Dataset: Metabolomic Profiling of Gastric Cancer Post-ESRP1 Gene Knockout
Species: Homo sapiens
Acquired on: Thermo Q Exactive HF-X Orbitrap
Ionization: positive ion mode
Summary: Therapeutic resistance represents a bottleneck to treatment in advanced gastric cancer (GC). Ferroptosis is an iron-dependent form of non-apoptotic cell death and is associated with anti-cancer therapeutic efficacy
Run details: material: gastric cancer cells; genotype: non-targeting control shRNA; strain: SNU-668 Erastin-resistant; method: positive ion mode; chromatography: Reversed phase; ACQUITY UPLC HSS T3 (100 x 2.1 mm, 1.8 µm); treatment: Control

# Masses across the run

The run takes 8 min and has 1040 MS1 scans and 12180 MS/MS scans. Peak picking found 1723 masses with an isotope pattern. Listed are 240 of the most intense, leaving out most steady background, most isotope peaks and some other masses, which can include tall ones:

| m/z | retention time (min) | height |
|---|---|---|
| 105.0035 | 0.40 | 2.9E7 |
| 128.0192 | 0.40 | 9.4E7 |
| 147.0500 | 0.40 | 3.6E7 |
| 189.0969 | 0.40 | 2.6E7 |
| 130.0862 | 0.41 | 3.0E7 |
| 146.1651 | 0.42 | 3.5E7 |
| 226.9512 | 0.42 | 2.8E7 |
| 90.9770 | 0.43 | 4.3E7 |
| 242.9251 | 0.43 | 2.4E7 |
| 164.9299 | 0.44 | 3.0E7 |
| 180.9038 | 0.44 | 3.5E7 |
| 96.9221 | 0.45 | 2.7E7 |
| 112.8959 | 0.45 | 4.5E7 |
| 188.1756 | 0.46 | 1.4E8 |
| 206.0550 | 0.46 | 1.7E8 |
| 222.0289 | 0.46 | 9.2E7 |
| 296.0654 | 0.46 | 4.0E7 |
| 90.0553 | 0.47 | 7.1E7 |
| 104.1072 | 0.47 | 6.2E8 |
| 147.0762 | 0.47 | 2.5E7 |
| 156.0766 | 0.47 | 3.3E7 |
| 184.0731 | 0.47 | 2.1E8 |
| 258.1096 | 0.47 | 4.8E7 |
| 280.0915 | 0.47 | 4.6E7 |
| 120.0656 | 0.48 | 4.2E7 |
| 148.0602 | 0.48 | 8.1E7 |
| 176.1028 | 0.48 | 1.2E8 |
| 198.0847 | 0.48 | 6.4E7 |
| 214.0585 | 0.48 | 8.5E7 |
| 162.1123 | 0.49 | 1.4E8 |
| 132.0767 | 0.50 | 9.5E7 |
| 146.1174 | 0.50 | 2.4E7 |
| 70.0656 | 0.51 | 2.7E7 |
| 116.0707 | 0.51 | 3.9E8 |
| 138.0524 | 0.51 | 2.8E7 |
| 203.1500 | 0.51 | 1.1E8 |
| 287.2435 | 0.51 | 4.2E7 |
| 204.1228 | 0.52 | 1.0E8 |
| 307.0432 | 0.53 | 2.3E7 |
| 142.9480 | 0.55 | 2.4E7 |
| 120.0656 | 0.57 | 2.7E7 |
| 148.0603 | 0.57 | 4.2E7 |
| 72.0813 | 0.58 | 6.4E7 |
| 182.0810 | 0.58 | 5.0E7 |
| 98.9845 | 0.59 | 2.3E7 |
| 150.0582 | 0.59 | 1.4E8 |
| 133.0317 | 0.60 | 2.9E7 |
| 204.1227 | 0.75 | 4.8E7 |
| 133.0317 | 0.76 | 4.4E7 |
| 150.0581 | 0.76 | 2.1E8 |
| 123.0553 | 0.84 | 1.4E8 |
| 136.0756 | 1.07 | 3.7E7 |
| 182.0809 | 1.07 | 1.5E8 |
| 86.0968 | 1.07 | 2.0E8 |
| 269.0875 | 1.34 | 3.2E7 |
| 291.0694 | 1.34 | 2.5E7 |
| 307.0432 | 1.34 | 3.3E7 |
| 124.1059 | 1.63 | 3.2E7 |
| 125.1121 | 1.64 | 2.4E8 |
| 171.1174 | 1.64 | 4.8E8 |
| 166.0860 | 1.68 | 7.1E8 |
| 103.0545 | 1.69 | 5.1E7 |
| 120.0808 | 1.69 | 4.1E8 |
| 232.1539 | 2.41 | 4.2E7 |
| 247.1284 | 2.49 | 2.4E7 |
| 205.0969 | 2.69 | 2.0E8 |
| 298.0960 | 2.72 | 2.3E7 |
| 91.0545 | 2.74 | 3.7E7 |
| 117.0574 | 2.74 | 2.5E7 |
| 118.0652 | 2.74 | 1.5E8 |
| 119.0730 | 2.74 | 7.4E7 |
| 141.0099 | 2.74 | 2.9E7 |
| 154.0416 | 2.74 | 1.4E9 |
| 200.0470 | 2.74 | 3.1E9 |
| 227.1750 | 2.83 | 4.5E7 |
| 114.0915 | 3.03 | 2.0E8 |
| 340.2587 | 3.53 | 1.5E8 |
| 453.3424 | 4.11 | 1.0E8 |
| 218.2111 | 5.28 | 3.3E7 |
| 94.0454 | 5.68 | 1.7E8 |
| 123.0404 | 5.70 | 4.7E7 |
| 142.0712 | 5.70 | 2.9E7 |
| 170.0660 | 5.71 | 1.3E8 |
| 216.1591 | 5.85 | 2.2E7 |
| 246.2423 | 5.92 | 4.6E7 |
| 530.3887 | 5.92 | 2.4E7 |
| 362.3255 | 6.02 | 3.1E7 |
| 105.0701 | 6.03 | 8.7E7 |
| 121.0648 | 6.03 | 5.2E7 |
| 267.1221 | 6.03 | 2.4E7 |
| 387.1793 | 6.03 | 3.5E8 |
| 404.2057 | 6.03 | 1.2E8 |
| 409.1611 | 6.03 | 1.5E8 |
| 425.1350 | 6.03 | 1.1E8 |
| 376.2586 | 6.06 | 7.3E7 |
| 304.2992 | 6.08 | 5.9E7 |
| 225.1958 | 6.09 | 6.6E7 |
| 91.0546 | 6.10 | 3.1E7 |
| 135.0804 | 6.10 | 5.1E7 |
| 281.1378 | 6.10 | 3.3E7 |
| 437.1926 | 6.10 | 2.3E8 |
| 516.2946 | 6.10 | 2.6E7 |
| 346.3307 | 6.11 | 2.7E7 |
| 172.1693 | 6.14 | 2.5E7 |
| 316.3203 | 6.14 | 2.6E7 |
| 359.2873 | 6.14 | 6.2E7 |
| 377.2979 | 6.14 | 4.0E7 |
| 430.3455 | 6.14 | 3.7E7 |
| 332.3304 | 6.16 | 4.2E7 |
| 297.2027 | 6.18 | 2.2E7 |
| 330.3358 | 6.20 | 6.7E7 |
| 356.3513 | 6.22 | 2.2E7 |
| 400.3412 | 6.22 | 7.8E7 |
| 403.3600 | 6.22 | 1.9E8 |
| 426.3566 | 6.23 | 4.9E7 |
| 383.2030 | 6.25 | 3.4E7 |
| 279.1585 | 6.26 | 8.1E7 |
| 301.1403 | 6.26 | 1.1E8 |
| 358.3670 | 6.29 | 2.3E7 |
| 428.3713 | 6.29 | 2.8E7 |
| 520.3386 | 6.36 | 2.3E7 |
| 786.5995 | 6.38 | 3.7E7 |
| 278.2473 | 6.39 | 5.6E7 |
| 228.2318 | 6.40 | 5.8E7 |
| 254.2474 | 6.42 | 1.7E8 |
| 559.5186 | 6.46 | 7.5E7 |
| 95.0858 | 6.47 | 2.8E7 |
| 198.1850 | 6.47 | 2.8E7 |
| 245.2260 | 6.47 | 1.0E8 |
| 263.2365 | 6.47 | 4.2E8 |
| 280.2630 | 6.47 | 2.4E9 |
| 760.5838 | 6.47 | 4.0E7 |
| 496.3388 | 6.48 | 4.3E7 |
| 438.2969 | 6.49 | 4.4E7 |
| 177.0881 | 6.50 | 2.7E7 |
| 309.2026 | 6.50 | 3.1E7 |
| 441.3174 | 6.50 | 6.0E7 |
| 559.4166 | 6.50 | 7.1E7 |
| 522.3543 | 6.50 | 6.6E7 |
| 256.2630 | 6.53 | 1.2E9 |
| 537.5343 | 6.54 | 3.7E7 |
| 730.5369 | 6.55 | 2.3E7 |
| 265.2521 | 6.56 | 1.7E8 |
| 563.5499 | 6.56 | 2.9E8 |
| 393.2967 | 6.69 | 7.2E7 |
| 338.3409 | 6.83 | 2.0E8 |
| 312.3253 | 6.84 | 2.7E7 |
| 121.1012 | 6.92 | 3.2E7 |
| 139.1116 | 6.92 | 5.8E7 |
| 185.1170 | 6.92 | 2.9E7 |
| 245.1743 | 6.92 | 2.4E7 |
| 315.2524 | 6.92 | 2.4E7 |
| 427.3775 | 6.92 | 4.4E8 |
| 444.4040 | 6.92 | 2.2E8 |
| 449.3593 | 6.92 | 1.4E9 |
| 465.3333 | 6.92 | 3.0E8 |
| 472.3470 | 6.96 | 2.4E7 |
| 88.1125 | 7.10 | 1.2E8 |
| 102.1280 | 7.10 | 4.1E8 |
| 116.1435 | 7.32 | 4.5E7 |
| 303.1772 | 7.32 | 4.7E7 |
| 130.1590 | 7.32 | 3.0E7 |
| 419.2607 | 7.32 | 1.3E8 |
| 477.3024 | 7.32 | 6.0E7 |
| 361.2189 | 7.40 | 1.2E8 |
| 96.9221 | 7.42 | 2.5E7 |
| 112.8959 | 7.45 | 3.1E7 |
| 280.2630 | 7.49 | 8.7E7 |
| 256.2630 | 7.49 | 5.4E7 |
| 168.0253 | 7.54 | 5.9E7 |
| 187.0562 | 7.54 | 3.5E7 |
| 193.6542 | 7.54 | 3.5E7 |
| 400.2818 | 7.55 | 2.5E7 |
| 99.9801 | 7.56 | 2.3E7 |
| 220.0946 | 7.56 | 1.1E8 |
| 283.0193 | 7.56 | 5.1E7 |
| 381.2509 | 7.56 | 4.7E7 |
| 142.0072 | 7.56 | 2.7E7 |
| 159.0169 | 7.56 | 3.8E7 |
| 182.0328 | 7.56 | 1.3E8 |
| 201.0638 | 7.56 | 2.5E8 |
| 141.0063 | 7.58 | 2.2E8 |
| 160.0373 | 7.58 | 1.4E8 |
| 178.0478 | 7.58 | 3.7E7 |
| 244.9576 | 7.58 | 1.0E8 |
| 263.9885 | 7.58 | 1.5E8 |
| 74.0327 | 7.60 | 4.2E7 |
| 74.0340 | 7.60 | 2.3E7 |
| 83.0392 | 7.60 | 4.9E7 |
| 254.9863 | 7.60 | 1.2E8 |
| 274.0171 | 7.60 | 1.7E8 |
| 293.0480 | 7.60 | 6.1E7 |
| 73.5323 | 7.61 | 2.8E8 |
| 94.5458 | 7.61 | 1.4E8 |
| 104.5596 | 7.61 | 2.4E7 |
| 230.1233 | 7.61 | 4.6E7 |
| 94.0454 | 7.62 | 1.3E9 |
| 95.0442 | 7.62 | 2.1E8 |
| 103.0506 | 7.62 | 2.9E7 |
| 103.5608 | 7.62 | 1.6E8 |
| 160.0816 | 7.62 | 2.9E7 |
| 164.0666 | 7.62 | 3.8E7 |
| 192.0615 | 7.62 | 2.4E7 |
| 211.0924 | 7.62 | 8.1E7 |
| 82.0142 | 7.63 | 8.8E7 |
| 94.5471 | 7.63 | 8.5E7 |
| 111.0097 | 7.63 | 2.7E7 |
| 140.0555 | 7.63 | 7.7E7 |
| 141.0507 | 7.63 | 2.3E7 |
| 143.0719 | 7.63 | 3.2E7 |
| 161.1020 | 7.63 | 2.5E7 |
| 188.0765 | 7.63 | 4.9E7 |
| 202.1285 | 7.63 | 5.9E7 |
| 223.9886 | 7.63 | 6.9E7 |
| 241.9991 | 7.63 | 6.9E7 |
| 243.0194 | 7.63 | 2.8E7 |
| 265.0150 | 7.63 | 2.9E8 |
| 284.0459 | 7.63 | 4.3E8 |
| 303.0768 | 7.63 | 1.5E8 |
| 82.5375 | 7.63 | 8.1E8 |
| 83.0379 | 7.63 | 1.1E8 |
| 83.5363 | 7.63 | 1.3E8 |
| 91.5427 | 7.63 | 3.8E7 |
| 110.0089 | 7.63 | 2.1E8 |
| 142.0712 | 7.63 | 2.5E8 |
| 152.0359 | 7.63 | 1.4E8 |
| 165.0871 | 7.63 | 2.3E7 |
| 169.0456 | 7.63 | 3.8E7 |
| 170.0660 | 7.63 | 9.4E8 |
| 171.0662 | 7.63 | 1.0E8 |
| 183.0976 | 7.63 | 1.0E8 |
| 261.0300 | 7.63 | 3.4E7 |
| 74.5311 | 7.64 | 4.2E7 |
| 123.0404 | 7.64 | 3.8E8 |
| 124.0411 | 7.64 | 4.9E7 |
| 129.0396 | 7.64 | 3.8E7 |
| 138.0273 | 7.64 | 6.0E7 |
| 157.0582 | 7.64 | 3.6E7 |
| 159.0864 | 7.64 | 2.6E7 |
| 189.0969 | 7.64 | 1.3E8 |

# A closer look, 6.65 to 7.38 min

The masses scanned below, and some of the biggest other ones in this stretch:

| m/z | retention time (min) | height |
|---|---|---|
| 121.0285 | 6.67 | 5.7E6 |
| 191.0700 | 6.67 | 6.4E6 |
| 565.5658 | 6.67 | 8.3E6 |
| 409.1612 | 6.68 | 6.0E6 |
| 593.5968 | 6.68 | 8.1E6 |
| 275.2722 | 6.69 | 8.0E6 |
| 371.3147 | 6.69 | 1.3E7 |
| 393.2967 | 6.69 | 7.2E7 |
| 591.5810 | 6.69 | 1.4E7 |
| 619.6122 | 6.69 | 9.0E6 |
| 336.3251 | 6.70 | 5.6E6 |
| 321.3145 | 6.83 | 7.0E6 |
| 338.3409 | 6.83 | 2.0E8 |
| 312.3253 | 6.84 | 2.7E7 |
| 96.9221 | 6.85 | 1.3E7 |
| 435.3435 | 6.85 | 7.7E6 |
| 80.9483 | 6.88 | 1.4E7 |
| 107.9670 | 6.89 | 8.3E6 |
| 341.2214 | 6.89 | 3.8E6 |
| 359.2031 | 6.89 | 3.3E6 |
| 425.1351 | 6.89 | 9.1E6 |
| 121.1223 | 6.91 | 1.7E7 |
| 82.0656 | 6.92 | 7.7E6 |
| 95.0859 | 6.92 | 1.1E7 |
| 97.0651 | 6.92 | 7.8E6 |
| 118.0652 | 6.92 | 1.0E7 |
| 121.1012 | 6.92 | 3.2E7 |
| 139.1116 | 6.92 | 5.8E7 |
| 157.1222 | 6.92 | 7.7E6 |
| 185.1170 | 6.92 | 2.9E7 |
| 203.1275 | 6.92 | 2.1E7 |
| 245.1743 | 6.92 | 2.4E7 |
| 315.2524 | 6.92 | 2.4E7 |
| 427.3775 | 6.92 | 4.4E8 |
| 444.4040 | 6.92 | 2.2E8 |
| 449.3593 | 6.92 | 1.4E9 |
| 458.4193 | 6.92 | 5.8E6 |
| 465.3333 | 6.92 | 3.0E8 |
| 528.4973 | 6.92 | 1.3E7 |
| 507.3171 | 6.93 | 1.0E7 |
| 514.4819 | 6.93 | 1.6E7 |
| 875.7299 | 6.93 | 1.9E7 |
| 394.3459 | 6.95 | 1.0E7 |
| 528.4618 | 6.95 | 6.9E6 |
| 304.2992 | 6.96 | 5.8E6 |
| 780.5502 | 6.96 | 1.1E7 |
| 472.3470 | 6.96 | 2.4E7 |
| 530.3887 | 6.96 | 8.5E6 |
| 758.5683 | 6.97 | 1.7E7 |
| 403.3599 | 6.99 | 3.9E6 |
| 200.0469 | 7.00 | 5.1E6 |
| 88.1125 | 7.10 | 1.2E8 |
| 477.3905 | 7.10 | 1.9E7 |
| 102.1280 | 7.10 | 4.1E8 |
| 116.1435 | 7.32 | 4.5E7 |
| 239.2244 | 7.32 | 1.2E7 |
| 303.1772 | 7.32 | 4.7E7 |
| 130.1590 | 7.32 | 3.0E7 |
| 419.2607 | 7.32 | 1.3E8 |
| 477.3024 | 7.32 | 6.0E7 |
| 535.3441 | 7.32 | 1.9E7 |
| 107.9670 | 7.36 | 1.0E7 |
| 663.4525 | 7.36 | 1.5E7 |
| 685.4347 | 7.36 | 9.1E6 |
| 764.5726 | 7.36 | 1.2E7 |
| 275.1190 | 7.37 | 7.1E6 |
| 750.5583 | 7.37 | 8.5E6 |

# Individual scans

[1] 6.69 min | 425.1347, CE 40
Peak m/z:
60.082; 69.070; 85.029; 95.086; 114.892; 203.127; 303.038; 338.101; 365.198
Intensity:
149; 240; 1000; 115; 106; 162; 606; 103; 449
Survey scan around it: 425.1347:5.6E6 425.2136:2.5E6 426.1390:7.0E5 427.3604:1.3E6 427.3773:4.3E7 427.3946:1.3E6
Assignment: Low-mass fragments fit 95.086 C7H11+, 85.029 C4H5O2+, 69.070 C5H9+.

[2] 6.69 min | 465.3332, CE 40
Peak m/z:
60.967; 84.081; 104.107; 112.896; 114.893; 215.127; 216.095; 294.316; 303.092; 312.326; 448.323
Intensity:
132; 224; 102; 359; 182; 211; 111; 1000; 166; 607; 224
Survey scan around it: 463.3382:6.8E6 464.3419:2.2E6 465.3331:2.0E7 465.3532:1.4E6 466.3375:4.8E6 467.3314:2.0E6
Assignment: Low-mass fragments fit 104.107 C5H14NO+, 84.081 C5H10N+.

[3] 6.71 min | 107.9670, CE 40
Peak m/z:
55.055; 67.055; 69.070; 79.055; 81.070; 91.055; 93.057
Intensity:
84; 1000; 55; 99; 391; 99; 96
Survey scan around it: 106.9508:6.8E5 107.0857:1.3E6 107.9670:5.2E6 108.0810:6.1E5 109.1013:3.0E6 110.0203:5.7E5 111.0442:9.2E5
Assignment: No confident match or formula.

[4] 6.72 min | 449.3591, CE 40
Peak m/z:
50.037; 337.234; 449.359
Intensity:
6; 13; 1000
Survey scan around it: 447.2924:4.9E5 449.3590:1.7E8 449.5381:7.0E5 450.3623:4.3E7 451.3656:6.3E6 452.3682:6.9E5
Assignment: C26H50NaO4+; most likely C26H50O4 as [M+Na]+. No structure assigned. Confidence 0.78. Class: Fatty Acyls.
Ranked candidates for C26H50O4 [M+Na]+: bis (2ethylhexyl) sebacate, CCCCC(CC)COC(=O)CCCCCCCCC(=O)OCC(CC)CCCC: 0.16; Dioctyl sebacate, CCCCCCCCOC(=O)CCCCCCCCC(=O)OCCCCCCCC: 0.12; bis(6-methylheptyl) decanedioate, CC(C)CCCCCOC(=O)CCCCCCCCC(=O)OCCCCCC(C)C: 0.07; not listed: 0.65
Annotated peaks: m/z 337.234 C18H34NaO4+; m/z 449.359 precursor

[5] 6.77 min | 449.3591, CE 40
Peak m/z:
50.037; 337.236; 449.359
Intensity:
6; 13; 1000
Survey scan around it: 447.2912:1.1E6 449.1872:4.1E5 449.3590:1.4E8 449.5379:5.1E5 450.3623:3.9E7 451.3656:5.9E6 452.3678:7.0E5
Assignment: C26H50NaO4+; most likely C26H50O4 as [M+Na]+. No structure assigned. Confidence 0.78. Class: Fatty Acyls.
Ranked candidates for C26H50O4 [M+Na]+: bis (2ethylhexyl) sebacate, CCCCC(CC)COC(=O)CCCCCCCCC(=O)OCC(CC)CCCC: 0.16; Dioctyl sebacate, CCCCCCCCOC(=O)CCCCCCCCC(=O)OCCCCCCCC: 0.12; bis(6-methylheptyl) decanedioate, CC(C)CCCCCOC(=O)CCCCCCCCC(=O)OCCCCCC(C)C: 0.07; not listed: 0.65
Annotated peaks: m/z 337.236 C18H34NaO4+; m/z 449.359 precursor

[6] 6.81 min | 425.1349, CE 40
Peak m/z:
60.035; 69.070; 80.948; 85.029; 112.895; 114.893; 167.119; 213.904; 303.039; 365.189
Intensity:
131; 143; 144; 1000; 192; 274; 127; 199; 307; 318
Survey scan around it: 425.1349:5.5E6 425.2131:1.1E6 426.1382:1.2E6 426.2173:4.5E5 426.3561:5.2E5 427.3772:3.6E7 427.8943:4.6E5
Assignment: Best ion formula, uncertain: C22H26KO6+. This ion alone may not settle the call.

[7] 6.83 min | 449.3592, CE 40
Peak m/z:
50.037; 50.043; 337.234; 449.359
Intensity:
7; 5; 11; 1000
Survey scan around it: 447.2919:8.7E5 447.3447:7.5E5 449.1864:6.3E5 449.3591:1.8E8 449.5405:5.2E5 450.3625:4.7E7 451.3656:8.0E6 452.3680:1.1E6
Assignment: C26H50NaO4+; most likely C26H50O4 as [M+Na]+. No structure assigned.

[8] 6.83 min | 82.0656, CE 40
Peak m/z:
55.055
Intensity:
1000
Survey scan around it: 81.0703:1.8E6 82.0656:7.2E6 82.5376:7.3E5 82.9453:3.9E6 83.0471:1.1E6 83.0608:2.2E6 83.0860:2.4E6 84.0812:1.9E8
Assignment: Best ion formula, uncertain: C5H8N+. Confidence 0.64.
Annotated peaks: m/z 55.055 C4H7+

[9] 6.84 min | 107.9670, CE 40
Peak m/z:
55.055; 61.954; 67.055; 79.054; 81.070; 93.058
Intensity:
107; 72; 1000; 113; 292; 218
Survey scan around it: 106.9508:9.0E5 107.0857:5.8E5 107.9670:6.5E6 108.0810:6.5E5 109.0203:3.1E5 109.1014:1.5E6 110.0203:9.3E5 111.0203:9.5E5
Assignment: Unknown.

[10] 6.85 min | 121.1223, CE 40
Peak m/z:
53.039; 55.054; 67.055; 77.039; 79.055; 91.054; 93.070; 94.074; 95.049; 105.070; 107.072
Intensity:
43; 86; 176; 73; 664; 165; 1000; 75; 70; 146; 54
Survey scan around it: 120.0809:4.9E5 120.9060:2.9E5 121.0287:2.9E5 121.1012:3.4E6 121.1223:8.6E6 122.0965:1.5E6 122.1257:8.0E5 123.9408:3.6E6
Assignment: No annotation.

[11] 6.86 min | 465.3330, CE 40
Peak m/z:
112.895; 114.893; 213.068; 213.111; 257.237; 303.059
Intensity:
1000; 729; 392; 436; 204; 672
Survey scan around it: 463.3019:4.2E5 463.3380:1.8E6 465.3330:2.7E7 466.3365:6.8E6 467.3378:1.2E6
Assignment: Appears at about the same time as scan 4, and together they fit one molecule, C26H50O4, as [M+Na]+ there and [M+K]+ here. The ion is then C26H50KO4+.

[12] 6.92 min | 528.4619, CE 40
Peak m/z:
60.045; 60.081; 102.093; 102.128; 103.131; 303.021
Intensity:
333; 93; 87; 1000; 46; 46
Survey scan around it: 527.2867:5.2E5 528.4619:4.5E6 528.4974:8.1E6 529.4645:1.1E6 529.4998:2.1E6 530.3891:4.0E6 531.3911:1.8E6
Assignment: Ranked ion formulas (unconfirmed): C31H62NO5+ 0.85. Low-mass fragments fit 102.128 C6H16N+, 60.081 C3H10N+, 60.045 C2H6NO+. The spectrum may be mixed.

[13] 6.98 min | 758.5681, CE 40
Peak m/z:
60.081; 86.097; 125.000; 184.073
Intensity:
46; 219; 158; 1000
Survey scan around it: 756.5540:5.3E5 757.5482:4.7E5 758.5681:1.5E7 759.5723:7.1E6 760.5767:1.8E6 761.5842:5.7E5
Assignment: phosphatidylcholine; PC 34:2; C42H80NO8P; [M+H]+. Sum composition; the individual chains are not resolved.
Annotated peaks: m/z 60.081 C3H10N+; m/z 86.097 C5H12N+; m/z 125.000 C2H6O4P+; m/z 184.073 C5H15NO4P+

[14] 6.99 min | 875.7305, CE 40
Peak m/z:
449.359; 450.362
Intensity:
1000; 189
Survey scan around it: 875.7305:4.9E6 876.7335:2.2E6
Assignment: This mass peaks at the same time as that of scan 4, and together they fit one molecule, C26H50O4, as [M+Na]+ there and [2M+Na]+ here. So this ion is probably C52H100NaO8+.
Annotated peaks: m/z 449.359 C26H50NaO4+

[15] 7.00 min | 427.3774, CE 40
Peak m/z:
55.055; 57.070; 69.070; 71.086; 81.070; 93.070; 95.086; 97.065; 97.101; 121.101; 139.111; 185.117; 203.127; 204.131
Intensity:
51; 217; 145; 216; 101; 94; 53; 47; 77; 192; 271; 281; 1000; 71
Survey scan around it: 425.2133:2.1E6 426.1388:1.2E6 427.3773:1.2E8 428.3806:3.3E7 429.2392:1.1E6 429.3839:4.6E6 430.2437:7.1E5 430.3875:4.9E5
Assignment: This mass peaks at the same time as that of scan 4, and together they fit one molecule, C26H50O4, as [M+Na]+ there and [M+H]+ here. The ion is then C26H51O4+.
Ranked candidates for C26H50O4 [M+H]+: bis (2ethylhexyl) sebacate, CCCCC(CC)COC(=O)CCCCCCCCC(=O)OCC(CC)CCCC: 0.11; Dioctyl sebacate, CCCCCCCCOC(=O)CCCCCCCCC(=O)OCCCCCCCC: 0.08; not listed: 0.81
Annotated peaks: m/z 55.055 C4H7+; m/z 57.070 C4H9+; m/z 69.070 C5H9+; m/z 71.086 C5H11+; m/z 81.070 C6H9+; m/z 93.070 C7H9+; m/z 95.086 C7H11+; m/z 97.065 C6H9O+; m/z 97.101 C7H13+; m/z 121.101 C9H13+; m/z 139.111 C9H15O+; m/z 185.117 C10H17O3+; m/z 203.127 C10H19O4+

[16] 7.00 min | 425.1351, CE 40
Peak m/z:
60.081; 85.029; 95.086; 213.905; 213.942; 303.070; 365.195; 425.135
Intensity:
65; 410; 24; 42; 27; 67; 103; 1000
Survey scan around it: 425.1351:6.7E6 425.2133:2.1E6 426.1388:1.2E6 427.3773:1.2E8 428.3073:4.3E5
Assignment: Tentatively Cc1ccc(C2OC3COC(c4ccc(C)cc4)OC3C(C(O)CO)O2)cc1 (C22H26O6, [M+K]+). This ion alone may not settle the call. Confidence 0.54.
Annotated peaks: m/z 85.029 C4H5O2+; m/z 95.086 C7H11+; m/z 425.135 precursor

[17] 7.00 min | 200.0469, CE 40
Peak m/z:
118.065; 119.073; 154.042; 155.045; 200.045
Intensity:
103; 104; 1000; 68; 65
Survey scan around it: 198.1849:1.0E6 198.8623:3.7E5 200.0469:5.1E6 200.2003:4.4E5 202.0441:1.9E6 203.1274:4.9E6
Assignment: Fenclonine, C9H10ClNO2, [M+H]+, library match (level 2). SMILES c1(Cl)ccc(CC(N)C(=O)O)cc1 A positional isomer or stereoisomer could give the same spectrum.
Annotated peaks: m/z 118.065 C8H8N+; m/z 119.073 C8H9N+•; m/z 154.042 C8H9ClN+

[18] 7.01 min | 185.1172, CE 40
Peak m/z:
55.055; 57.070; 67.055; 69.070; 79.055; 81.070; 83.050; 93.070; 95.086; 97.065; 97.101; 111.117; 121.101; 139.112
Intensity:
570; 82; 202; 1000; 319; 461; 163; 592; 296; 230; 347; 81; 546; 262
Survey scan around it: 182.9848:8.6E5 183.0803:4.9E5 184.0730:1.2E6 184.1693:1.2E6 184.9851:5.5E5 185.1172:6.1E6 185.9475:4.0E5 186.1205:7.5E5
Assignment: Ion formula C10H17O3+; adduct and structure open. Possibly formed in the source. Confidence 1.00.
Annotated peaks: m/z 55.055 C4H7+; m/z 57.070 C4H9+; m/z 67.055 C5H7+; m/z 69.070 C5H9+; m/z 79.055 C6H7+; m/z 81.070 C6H9+; m/z 83.050 C5H7O+; m/z 93.070 C7H9+; m/z 95.086 C7H11+; m/z 97.065 C6H9O+; m/z 97.101 C7H13+; m/z 111.117 C8H15+; m/z 121.101 C9H13+; m/z 139.112 C9H15O+

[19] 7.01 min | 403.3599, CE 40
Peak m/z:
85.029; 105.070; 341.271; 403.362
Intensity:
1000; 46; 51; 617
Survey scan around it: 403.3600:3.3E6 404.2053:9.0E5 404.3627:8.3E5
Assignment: Ranked ion formulas (unconfirmed): C24H51O2S+ 0.10. Low-mass fragments fit 85.029 C4H5O2+.

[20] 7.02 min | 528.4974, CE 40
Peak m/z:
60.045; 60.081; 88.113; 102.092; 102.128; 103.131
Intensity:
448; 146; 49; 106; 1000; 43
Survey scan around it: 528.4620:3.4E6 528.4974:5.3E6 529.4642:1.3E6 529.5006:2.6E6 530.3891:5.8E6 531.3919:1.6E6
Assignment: Level 4: C32H66NO4+.

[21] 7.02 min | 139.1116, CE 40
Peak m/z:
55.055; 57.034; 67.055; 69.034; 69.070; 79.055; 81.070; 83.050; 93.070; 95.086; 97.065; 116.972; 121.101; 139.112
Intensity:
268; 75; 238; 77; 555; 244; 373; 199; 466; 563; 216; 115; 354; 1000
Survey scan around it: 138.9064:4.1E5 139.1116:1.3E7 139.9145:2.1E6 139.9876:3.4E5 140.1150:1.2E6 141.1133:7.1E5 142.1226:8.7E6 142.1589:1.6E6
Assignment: Ion formula C9H15O+; adduct and structure open. Possibly formed in the source. Confidence 1.00.
Annotated peaks: m/z 55.055 C4H7+; m/z 57.034 C3H5O+; m/z 67.055 C5H7+; m/z 69.034 C4H5O+; m/z 69.070 C5H9+; m/z 79.055 C6H7+; m/z 81.070 C6H9+; m/z 83.050 C5H7O+; m/z 93.070 C7H9+; m/z 95.086 C7H11+; m/z 97.065 C6H9O+; m/z 121.101 C9H13+; m/z 139.112 precursor

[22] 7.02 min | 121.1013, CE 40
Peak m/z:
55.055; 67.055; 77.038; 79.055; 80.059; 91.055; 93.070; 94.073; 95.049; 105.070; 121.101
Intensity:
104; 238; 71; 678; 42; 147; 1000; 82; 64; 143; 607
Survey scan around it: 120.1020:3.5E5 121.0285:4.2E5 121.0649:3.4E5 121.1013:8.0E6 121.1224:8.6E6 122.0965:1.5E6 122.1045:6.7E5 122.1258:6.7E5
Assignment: Comes out with scan 18, whose fragments include this mass, so it may be a piece broken off in the ion source. Going by this scan only: Ion formula C9H13+; adduct and structure open. Possibly formed in the source. Confidence 1.00.
Annotated peaks: m/z 55.055 C4H7+; m/z 67.055 C5H7+; m/z 77.038 C6H5+; m/z 79.055 C6H7+; m/z 91.055 C7H7+; m/z 93.070 C7H9+; m/z 105.070 C8H9+; m/z 121.101 precursor

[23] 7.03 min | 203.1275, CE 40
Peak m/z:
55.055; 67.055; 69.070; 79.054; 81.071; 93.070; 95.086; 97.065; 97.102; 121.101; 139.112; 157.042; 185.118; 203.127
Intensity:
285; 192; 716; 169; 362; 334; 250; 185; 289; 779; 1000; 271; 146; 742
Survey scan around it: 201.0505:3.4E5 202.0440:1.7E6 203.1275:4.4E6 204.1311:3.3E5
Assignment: Neutral formula C10H18O4 ([M+H]+); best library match Sebacic acid, SMILES O=C(O)CCCCCCCCC(=O)O. Lipid shorthand: FA 10:1;O2.
Annotated peaks: m/z 55.055 C4H7+; m/z 67.055 C5H7+; m/z 69.070 C5H9+; m/z 79.054 C6H7+; m/z 81.071 C6H9+; m/z 93.070 C7H9+; m/z 95.086 C7H11+; m/z 97.065 C6H9O+; m/z 97.102 C7H13+; m/z 121.101 C9H13+; m/z 139.112 C9H15O+; m/z 203.127 precursor

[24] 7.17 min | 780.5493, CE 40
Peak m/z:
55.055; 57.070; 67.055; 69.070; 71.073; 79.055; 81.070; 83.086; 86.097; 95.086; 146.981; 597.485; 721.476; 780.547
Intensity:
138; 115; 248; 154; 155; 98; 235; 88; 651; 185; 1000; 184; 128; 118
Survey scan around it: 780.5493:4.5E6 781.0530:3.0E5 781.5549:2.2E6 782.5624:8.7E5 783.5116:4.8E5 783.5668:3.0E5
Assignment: Comes out with scan 13, and together they fit one molecule, C42H80NO8P, as [M+H]+ there and [M+Na]+ here. So this ion is probably C42H80NNaO8P+.
Annotated peaks: m/z 55.055 C4H7+; m/z 57.070 C4H9+; m/z 67.055 C5H7+; m/z 69.070 C5H9+; m/z 79.055 C6H7+; m/z 81.070 C6H9+; m/z 83.086 C6H11+; m/z 86.097 C5H12N+; m/z 95.086 C7H11+; m/z 146.981 C2H5NaO4P+; m/z 721.476 C39H71NaO8P+; m/z 780.547 precursor

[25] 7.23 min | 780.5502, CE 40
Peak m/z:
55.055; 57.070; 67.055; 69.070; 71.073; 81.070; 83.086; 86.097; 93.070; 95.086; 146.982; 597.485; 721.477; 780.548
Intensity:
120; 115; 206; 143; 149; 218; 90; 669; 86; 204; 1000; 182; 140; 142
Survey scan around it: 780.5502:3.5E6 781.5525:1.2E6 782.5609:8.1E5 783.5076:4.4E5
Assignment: This mass peaks at the same time as that of scan 13, and together they fit one molecule, C42H80NO8P, as [M+H]+ there and [M+Na]+ here. So this ion is probably C42H80NNaO8P+.
Annotated peaks: m/z 55.055 C4H7+; m/z 57.070 C4H9+; m/z 67.055 C5H7+; m/z 69.070 C5H9+; m/z 81.070 C6H9+; m/z 83.086 C6H11+; m/z 86.097 C5H12N+; m/z 93.070 C7H9+; m/z 95.086 C7H11+; m/z 146.982 C2H5NaO4P+; m/z 721.477 C39H71NaO8P+; m/z 780.548 precursor

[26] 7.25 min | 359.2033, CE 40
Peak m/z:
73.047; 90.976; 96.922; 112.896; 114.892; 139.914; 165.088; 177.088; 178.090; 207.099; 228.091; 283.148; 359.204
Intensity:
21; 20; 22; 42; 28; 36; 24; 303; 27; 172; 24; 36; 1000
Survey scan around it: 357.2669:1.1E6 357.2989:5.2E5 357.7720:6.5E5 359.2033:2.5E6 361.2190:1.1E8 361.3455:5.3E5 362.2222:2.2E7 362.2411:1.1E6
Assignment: Best ion formula, uncertain: C14H27N6O5+. Confidence 0.86.
Annotated peaks: m/z 165.088 C6H9N6+; m/z 359.204 precursor

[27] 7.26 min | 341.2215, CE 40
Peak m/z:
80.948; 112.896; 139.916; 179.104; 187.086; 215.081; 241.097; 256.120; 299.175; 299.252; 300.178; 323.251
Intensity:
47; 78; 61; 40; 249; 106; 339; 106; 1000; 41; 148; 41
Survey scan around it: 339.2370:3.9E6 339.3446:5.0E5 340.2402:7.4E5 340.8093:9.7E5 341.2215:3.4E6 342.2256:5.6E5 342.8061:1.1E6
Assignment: Ranked ion formulas (unconfirmed): C21H29N2O2+ 0.44. Neutral losses: C3H6 to 299.175.

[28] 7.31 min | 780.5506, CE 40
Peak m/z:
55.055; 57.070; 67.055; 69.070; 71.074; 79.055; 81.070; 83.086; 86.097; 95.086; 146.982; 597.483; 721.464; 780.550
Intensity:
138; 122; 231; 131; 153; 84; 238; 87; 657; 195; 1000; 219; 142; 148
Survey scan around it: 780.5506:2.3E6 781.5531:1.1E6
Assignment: This mass peaks at the same time as that of scan 13, and together they fit one molecule, C42H80NO8P, as [M+H]+ there and [M+Na]+ here. So this ion is probably C42H80NNaO8P+.
Annotated peaks: m/z 55.055 C4H7+; m/z 57.070 C4H9+; m/z 67.055 C5H7+; m/z 69.070 C5H9+; m/z 79.055 C6H7+; m/z 81.070 C6H9+; m/z 83.086 C6H11+; m/z 86.097 C5H12N+; m/z 95.086 C7H11+; m/z 146.982 C2H5NaO4P+; m/z 780.550 precursor

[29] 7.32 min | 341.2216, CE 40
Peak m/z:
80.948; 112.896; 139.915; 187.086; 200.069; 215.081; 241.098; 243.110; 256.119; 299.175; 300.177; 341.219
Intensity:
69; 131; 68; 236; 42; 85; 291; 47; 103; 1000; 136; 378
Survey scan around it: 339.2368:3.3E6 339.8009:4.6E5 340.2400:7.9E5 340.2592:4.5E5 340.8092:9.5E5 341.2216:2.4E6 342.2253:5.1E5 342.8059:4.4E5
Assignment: Ranked ion formulas (unconfirmed): C21H29N2O2+ 0.57. If C21H29N2O2+: fragment formulas: 299.175 C18H23N2O2+, 241.098 C14H13N2O2+, 215.081 C12H11N2O2+, 187.086 C11H11N2O+. Neutral losses: C3H6 to 299.175.

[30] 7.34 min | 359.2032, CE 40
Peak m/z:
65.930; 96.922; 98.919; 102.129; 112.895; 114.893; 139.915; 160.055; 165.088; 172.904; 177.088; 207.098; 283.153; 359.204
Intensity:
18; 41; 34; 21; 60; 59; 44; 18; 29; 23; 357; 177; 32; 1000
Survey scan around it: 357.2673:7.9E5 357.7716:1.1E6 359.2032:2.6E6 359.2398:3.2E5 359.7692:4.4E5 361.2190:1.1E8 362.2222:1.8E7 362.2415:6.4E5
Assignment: Best ion formula, uncertain: C14H27N6O5+. Confidence 0.86.
Annotated peaks: m/z 102.129 C6H16N+; m/z 177.088 C7H9N6+; m/z 207.098 C7H15N2O5+; m/z 359.204 precursor

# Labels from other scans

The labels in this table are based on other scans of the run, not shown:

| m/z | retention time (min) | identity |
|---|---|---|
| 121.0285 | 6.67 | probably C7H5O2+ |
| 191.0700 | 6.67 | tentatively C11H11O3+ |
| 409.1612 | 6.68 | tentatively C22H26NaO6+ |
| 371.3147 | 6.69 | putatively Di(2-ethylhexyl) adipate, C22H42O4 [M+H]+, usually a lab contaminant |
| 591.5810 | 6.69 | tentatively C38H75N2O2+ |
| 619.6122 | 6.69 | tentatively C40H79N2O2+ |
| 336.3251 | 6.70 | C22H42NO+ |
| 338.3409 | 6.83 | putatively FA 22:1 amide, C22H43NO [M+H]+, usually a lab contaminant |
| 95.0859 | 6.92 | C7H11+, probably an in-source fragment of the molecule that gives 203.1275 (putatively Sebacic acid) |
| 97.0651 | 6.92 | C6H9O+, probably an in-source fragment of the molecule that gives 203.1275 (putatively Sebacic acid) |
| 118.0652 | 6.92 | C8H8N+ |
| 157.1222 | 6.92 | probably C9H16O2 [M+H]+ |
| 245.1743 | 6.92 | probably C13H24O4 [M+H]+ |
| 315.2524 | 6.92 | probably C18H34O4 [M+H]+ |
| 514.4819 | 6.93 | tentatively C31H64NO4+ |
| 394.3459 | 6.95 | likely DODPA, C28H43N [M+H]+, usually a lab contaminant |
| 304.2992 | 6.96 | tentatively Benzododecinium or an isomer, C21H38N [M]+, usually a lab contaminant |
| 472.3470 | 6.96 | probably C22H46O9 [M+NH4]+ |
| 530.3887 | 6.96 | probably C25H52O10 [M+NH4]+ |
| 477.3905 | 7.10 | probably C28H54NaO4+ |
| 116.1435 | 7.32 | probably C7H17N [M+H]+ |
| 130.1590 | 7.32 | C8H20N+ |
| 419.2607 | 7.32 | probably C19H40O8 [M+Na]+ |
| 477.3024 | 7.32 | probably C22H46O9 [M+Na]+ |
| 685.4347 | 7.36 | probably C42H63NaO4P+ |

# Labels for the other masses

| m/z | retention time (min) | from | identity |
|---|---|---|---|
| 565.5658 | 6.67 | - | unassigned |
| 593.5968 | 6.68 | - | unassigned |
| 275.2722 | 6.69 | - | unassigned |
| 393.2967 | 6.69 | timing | probably [M+Na]+ of the molecule that gives 371.3147 (putatively Di(2-ethylhexyl) adipate), usually a lab contaminant |
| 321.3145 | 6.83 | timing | probably [M+H-NH3]+ of the molecule that gives 338.3409 (putatively FA 22:1 amide), usually a lab contaminant |
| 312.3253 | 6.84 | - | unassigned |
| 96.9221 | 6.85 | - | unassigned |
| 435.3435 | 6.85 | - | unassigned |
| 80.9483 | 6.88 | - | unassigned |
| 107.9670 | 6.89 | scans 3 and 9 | unassigned |
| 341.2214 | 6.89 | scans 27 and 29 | unassigned |
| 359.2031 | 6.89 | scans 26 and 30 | tentatively C14H27N6O5+ |
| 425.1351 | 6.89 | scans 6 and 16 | tentatively Cc1ccc(C2OC3COC(c4ccc(C)cc4)OC3C(C(O)CO)O2)cc1, C22H26O6 [M+K]+ |
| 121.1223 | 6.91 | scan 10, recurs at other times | unassigned (perhaps background, or a peak's tail) |
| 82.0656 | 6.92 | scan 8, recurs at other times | tentatively C5H8N+ (perhaps background, or a peak's tail) |
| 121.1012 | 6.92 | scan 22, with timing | C9H13+, probably an in-source fragment of the molecule that gives 203.1275 (putatively Sebacic acid) |
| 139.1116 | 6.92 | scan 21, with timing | probably [M+H-H2O]+ of the molecule that gives 157.1222 (C9H16O2) |
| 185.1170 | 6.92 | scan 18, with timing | probably [M+H-H2O]+ of the molecule that gives 203.1275 (putatively Sebacic acid) |
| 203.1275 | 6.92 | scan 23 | putatively Sebacic acid, C10H18O4 [M+H]+ |
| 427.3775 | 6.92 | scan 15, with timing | probably [M+H]+ of the molecule that gives 449.3593 (C26H50O4) |
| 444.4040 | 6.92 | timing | probably [M+NH4]+ of the molecule that gives 449.3593 (C26H50O4) |
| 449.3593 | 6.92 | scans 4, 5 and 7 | probably C26H50O4 [M+Na]+ |
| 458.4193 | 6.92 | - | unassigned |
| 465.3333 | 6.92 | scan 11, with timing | probably [M+K]+ of the molecule that gives 449.3593 (C26H50O4) |
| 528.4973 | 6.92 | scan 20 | C32H66NO4+ |
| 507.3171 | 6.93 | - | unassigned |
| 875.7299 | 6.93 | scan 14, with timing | probably [2M+Na]+ of the molecule that gives 449.3593 (C26H50O4) |
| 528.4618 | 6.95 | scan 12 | unassigned |
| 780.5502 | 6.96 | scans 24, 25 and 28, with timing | probably [M+Na]+ of the molecule that gives 758.5683 (PC 34:2) |
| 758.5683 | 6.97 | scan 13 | PC 34:2, C42H80NO8P [M+H]+ |
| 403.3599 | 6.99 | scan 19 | unassigned |
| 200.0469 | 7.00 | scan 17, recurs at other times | putatively Fenclonine, C9H10ClNO2 [M+H]+, often an added standard (perhaps background, or a peak's tail) |
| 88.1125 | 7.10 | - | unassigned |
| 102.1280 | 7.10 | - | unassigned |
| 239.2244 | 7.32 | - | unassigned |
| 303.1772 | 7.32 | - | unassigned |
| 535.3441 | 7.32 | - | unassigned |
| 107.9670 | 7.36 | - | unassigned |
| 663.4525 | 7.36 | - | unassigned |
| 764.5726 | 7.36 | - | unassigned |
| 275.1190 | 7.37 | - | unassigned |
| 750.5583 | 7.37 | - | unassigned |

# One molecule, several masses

- At 6.69 min, 2 masses probably come from one molecule, putatively Di(2-ethylhexyl) adipate (C22H42O4), usually a lab contaminant: 371.3147 [M+H]+ and 393.2967 [M+Na]+.
- At 6.83 min, 2 masses probably come from one molecule, putatively FA 22:1 amide (C22H43NO), usually a lab contaminant: 338.3409 [M+H]+ and 321.3145 [M+H-NH3]+.
- At 6.92 min, 5 masses probably come from one molecule, putatively Sebacic acid (C10H18O4): 203.1275 [M+H]+, 185.1170 [M+H-H2O]+, 95.0859 fragment, 97.0651 fragment and 121.1012 fragment.
- At 6.92 min, 5 masses probably come from one molecule, C26H50O4: 449.3593 [M+Na]+, 427.3775 [M+H]+, 444.4040 [M+NH4]+, 465.3333 [M+K]+ and 875.7299 [2M+Na]+.
- At 6.92 min, 2 masses probably come from one molecule, C9H16O2: 157.1222 [M+H]+ and 139.1116 [M+H-H2O]+.
- At 6.97 min, 2 masses probably come from one molecule, PC 34:2 (C42H80NO8P): 758.5683 [M+H]+ and 780.5502 [M+Na]+.